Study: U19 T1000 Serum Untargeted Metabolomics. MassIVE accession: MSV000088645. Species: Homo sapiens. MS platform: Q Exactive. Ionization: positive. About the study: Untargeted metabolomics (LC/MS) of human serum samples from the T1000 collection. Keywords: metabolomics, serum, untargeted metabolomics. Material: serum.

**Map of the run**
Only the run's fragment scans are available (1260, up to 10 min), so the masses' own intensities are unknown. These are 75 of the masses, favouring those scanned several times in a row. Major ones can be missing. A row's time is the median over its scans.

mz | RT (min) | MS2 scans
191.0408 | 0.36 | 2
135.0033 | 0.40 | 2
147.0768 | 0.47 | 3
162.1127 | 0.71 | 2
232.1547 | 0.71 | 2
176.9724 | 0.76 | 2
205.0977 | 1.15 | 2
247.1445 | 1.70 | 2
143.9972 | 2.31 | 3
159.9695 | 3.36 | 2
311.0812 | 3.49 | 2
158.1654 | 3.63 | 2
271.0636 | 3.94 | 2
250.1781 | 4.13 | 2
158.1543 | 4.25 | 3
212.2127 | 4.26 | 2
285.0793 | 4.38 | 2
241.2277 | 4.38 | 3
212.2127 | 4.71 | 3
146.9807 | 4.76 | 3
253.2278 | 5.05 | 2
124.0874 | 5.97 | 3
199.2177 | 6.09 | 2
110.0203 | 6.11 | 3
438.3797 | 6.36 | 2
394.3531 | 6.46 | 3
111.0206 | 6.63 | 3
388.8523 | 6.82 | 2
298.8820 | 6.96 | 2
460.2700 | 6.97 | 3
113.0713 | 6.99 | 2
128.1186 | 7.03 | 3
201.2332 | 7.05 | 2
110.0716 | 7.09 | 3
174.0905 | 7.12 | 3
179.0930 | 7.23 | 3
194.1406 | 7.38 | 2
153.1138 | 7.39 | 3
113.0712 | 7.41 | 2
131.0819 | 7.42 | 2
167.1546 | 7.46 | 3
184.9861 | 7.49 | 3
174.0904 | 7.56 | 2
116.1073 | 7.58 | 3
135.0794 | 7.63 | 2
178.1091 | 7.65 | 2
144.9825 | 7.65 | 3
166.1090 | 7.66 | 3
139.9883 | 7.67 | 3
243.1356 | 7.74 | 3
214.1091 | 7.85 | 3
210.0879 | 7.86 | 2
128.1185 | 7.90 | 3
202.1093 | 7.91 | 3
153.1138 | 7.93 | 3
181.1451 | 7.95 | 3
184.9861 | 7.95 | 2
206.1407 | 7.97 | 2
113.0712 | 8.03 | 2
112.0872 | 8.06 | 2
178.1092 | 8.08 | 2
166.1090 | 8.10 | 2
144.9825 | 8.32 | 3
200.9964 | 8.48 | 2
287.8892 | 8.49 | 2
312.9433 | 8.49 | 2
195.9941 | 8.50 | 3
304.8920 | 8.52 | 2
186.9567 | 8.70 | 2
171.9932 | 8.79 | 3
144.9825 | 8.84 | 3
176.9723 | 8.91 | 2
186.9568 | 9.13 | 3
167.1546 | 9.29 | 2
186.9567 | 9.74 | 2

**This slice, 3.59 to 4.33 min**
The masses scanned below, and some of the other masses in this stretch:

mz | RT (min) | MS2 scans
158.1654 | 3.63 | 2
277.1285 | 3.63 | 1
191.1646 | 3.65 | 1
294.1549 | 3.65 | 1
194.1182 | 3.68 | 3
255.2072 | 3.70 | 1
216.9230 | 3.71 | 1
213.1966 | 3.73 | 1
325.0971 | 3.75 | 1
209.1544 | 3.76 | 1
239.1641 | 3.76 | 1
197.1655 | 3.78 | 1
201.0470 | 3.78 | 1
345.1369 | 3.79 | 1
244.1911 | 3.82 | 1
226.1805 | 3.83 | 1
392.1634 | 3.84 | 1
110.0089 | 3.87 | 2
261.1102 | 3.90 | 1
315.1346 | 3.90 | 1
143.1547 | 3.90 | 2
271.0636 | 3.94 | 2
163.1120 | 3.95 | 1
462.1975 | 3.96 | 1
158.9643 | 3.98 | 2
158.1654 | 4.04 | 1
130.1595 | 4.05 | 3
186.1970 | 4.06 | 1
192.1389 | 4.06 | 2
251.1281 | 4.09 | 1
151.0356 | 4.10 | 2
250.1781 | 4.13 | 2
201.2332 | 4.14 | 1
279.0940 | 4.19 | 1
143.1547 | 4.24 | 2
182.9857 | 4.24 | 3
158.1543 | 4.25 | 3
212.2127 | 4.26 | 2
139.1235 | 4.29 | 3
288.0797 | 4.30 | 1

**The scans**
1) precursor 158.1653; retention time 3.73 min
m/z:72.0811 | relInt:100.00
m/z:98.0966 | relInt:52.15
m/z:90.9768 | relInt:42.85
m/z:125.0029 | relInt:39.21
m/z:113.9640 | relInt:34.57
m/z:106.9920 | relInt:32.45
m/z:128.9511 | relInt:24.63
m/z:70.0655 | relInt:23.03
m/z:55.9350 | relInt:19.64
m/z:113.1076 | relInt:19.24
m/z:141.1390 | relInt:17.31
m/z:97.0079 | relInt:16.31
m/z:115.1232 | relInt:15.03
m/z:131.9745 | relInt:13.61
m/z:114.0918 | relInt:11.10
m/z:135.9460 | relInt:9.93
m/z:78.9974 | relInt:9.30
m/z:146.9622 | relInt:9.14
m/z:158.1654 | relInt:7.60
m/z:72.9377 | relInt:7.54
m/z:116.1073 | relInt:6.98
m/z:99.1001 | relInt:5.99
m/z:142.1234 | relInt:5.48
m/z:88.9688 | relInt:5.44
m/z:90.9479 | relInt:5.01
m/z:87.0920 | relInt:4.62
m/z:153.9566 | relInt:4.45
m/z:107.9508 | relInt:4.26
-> C8H20N3+; most likely C8H19N3 as [M+H]+. No structure assigned. Much of the strong signal is not assigned to this ion.

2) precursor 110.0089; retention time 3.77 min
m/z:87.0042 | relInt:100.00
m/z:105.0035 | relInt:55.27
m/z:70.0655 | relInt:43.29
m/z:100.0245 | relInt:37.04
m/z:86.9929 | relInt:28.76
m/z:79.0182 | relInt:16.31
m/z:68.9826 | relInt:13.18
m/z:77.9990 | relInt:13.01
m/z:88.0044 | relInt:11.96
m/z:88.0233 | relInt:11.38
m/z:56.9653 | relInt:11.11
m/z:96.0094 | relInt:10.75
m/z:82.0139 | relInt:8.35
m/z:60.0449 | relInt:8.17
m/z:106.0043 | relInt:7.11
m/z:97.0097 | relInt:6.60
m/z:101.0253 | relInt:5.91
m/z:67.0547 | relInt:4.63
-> Reads as magnesium adduct ion (MgC3H4NO2+). Estimated probability 0.78.

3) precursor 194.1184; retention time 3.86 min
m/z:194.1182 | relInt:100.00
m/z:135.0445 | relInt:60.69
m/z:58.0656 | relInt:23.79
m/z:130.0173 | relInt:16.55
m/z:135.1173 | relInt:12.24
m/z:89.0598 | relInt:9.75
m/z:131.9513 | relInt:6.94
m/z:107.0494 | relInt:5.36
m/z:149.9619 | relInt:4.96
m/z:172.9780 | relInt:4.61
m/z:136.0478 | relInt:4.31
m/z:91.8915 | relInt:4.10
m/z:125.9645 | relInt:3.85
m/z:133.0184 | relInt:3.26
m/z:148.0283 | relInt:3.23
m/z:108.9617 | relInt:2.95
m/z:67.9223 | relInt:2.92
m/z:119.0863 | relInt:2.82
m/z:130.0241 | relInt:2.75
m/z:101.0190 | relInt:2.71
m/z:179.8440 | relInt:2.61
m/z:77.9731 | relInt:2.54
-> Ion formula probably C11H16NO2+. Estimated probability 0.62.
Peak formulas, by exact mass:
194.1182 C11H16NO2+ precursor
135.1173 C10H15+
135.0445 C8H7O2+
119.0863 C9H11+
107.0494 C7H7O+
58.0656 C3H8N+
Possible structures (probability):
0.34 (3-carboxyphenyl)methyl-trimethylazanium, C[N+](C)(C)Cc1cccc(C(=O)O)c1 as [M]+
0.12 (4-carboxyphenyl)methyl-trimethylazanium, C[N+](C)(C)Cc1ccc(C(=O)O)cc1 as [M]+
0.05 1,3-Benzodioxolylbutanamine, CCC(N)Cc1ccc2c(c1)OCO2 as [M+H]+
0.49 none of these

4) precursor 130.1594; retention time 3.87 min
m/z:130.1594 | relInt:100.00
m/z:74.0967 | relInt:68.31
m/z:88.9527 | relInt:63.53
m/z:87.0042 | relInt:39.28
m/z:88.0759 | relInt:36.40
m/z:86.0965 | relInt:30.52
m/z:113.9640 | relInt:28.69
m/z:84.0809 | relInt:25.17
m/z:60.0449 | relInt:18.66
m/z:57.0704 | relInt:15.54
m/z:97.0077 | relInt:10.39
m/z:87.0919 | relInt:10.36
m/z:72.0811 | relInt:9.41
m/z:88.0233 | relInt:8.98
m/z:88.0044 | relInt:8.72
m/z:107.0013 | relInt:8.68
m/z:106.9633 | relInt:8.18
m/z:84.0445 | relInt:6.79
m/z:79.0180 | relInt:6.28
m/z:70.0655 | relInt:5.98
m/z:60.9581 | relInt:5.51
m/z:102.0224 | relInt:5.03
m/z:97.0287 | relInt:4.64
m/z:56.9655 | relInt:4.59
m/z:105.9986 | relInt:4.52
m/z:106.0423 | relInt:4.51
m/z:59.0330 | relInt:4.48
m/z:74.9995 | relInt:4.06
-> Ion formula probably C8H20N+. A better scan would help confirm this.

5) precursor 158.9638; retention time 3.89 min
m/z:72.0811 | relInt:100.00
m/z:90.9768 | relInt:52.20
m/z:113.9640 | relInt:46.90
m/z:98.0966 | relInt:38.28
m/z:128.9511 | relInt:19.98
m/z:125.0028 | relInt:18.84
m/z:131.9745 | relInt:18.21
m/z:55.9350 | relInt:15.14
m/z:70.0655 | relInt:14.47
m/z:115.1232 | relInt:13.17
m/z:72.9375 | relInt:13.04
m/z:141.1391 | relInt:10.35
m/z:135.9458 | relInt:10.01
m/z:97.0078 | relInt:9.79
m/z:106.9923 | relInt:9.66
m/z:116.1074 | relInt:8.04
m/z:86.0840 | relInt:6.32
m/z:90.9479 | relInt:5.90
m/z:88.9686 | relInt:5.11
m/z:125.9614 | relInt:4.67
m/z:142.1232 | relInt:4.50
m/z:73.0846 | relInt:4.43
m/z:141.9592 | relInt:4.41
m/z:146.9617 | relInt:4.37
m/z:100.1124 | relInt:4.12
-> Formula: undetermined. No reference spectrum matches.

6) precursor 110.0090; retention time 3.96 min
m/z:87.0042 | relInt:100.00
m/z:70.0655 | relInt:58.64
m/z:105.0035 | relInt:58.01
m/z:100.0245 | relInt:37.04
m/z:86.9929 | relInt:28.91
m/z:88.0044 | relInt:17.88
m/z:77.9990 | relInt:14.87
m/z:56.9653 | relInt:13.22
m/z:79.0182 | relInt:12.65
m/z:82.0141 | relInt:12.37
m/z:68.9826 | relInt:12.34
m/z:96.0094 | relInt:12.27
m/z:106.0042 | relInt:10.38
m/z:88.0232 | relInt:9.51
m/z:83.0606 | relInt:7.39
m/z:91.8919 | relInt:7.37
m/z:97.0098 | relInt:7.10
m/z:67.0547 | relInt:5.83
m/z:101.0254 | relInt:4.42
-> Reads as magnesium adduct ion (MgC3H4NO2+). Estimated probability 0.94.

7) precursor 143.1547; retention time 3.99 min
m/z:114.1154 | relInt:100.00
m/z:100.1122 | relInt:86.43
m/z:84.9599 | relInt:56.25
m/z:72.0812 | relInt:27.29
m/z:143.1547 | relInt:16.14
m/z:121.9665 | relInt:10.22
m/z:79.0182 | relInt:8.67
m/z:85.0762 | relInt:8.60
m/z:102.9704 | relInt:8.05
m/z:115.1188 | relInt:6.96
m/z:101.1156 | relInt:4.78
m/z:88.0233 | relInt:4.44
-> C8H19N2+; most likely C8H18N2 as [M+H]+. No structure assigned. Estimated probability 0.75.
Peak formulas, by exact mass:
143.1547 C8H19N2+ precursor
100.1122 C6H14N+
85.0762 C4H9N2+
72.0812 C4H10N+

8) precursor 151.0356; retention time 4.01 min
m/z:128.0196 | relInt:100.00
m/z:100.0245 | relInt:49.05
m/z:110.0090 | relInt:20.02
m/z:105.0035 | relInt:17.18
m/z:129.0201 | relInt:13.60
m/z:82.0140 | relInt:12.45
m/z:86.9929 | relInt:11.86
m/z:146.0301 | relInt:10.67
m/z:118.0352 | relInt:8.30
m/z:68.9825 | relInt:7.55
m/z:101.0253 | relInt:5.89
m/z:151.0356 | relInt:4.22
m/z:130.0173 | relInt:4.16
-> Reads as magnesium adduct ion (MgC5H7N2O2+). Estimated probability 0.79.

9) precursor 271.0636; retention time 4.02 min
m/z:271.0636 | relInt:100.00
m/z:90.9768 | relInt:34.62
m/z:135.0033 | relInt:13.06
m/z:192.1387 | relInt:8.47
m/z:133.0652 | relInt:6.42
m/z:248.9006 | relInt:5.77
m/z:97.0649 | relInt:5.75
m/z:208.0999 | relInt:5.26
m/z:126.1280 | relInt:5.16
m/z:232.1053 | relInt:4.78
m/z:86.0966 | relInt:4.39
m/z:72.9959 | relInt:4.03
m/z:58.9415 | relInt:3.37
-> Composition C15H12ClN2O+; not identified further. A better scan would help confirm this.

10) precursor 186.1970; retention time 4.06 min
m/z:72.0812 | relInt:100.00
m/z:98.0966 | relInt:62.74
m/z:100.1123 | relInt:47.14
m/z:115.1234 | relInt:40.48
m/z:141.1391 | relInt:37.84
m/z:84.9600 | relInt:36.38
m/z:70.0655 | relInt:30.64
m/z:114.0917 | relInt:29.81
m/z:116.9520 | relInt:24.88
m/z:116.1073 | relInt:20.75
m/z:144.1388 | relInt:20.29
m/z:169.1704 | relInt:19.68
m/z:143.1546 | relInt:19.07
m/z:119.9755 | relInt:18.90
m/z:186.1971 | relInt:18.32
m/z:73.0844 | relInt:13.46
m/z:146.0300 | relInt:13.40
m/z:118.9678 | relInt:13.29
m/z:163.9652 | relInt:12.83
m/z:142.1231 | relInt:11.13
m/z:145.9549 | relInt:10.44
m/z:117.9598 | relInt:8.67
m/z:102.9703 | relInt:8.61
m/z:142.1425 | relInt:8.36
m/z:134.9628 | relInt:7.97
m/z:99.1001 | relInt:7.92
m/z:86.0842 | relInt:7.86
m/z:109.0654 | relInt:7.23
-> C10H24N3+; most likely C10H23N3 as [M+H]+. No structure assigned. Estimated probability 0.83.
Peak formulas, by exact mass:
186.1971 C10H24N3+ precursor
169.1704 C10H21N2+
143.1546 C8H19N2+
141.1391 C8H17N2+
115.1234 C6H15N2+
100.1123 C6H14N+
98.0966 C6H12N+
72.0812 C4H10N+
70.0655 C4H8N+

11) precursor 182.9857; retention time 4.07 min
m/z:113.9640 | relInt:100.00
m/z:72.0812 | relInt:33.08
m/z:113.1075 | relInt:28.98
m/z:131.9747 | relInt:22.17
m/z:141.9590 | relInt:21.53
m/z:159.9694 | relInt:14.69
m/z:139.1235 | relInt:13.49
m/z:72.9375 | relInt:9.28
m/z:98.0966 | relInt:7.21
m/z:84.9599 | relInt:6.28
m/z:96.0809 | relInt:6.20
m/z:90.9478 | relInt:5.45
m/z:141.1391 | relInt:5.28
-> Likely inorganic or metal-containing ion. Estimated probability 0.80.

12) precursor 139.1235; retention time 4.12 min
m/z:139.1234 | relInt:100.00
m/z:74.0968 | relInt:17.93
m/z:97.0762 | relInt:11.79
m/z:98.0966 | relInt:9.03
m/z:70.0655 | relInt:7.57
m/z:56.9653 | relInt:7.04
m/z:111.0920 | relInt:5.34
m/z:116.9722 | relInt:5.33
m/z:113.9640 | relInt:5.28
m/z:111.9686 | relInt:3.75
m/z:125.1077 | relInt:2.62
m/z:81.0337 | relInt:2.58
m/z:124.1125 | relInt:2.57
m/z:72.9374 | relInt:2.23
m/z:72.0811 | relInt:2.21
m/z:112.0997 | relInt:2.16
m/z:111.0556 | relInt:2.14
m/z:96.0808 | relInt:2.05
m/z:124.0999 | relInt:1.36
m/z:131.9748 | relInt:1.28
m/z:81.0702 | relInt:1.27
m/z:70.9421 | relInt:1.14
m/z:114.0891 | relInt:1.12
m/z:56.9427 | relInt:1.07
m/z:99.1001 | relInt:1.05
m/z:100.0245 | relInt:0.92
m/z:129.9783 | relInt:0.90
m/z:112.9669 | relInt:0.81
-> Ion formula probably C8H15N2+. A better scan would help confirm this. Estimated probability 0.71.
Peak formulas, by exact mass:
139.1234 C8H15N2+ precursor
125.1077 C7H13N2+
111.0920 C6H11N2+
98.0966 C6H12N+
97.0762 C5H9N2+
96.0808 C6H10N+
81.0702 C6H9+
74.0968 C4H12N+
72.0811 C4H10N+
70.0655 C4H8N+

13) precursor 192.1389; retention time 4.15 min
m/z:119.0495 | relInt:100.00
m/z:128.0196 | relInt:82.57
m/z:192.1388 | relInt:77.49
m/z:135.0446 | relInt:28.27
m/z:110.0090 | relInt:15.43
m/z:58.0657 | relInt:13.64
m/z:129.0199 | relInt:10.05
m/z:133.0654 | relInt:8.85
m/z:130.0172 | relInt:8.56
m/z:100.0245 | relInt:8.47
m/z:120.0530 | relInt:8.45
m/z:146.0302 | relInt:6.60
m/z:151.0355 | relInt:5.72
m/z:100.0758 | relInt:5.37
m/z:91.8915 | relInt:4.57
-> [M+H]+ of C12H17NO, probably DEET, CCN(CC)C(=O)c1cccc(C)c1.

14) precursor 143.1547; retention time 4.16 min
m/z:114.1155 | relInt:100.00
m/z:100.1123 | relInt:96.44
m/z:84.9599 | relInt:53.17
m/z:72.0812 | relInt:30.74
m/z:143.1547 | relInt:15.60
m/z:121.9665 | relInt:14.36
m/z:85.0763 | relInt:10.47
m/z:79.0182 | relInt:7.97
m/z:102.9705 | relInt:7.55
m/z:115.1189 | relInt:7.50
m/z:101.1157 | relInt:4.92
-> C8H19N2+; most likely C8H18N2 as [M+H]+. No structure assigned. Estimated probability 0.75.
Peak formulas, by exact mass:
143.1547 C8H19N2+ precursor
100.1123 C6H14N+
85.0763 C4H9N2+
72.0812 C4H10N+

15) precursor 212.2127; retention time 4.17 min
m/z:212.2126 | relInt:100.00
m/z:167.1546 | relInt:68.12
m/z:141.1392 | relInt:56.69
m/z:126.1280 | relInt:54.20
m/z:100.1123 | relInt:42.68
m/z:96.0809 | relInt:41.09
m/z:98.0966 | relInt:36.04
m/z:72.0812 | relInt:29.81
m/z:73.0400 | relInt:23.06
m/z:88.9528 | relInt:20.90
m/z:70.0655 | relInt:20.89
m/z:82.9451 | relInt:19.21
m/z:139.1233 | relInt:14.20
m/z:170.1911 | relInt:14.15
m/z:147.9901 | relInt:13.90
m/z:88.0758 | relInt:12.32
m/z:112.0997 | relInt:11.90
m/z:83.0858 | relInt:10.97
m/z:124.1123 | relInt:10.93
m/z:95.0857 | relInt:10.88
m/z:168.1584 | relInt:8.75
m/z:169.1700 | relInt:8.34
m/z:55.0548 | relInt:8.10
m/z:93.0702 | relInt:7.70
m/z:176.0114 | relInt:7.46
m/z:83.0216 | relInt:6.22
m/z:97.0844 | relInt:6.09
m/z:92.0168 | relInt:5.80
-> Ion formula probably C12H26N3+. Estimated probability 0.88.
Peak formulas, by exact mass:
212.2126 C12H26N3+ precursor
170.1911 C11H24N+
169.1700 C10H21N2+
167.1546 C10H19N2+
141.1392 C8H17N2+
139.1233 C8H15N2+
126.1280 C8H16N+
124.1123 C8H14N+
100.1123 C6H14N+
98.0966 C6H12N+
96.0809 C6H10N+
95.0857 C7H11+
93.0702 C7H9+
83.0858 C6H11+
72.0812 C4H10N+
70.0655 C4H8N+
55.0548 C4H7+

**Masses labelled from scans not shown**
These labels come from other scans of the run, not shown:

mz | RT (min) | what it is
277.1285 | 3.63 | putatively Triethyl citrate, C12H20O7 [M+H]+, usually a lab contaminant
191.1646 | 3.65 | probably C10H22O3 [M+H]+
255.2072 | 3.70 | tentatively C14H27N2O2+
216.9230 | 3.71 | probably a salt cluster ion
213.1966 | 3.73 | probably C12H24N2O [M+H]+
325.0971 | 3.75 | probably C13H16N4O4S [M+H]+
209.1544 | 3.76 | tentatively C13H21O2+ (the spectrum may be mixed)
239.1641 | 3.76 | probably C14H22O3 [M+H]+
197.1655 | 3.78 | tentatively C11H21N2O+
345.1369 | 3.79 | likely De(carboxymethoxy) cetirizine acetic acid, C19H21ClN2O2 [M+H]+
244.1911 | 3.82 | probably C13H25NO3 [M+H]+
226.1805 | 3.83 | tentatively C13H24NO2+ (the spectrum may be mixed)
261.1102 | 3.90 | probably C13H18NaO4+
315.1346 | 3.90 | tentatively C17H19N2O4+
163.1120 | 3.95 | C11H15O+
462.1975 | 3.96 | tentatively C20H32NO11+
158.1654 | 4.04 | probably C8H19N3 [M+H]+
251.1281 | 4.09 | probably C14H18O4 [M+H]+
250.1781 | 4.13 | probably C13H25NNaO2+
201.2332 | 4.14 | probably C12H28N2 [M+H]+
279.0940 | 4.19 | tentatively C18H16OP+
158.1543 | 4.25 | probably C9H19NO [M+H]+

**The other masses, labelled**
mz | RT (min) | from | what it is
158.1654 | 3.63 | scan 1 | probably C8H19N3 [M+H]+ (the spectrum may be mixed)
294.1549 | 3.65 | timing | probably [M+NH4]+ of the molecule that gives 277.1285 (putatively Triethyl citrate), usually a lab contaminant
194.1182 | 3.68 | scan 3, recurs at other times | tentatively C11H16NO2+ (perhaps background, or a peak's tail)
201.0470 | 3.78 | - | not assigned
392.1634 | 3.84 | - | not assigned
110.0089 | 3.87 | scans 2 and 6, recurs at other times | probably a magnesium adduct ion (perhaps background, or a peak's tail)
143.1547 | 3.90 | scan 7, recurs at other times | probably C8H18N2 [M+H]+ (perhaps background, or a peak's tail)
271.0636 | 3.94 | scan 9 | probably C15H12ClN2O+
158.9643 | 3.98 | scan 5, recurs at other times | not assigned (perhaps background, or a peak's tail)
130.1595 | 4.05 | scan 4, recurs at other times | tentatively C8H20N+ (perhaps background, or a peak's tail)
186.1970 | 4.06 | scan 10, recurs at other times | probably C10H23N3 [M+H]+ (perhaps background, or a peak's tail)
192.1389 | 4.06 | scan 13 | likely DEET, C12H17NO [M+H]+
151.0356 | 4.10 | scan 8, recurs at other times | probably a magnesium adduct ion (perhaps background, or a peak's tail)
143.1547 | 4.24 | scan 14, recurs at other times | probably C8H18N2 [M+H]+ (perhaps background, or a peak's tail)
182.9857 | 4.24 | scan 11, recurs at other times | probably an inorganic or metal-containing ion (perhaps background, or a peak's tail)
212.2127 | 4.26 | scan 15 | tentatively C12H26N3+
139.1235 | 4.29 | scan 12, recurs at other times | tentatively C8H15N2+ (perhaps background, or a peak's tail)
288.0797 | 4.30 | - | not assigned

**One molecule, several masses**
- At 3.63 min, 2 masses probably come from one molecule, putatively Triethyl citrate (C12H20O7), usually a lab contaminant: 277.1285 [M+H]+ and 294.1549 [M+NH4]+.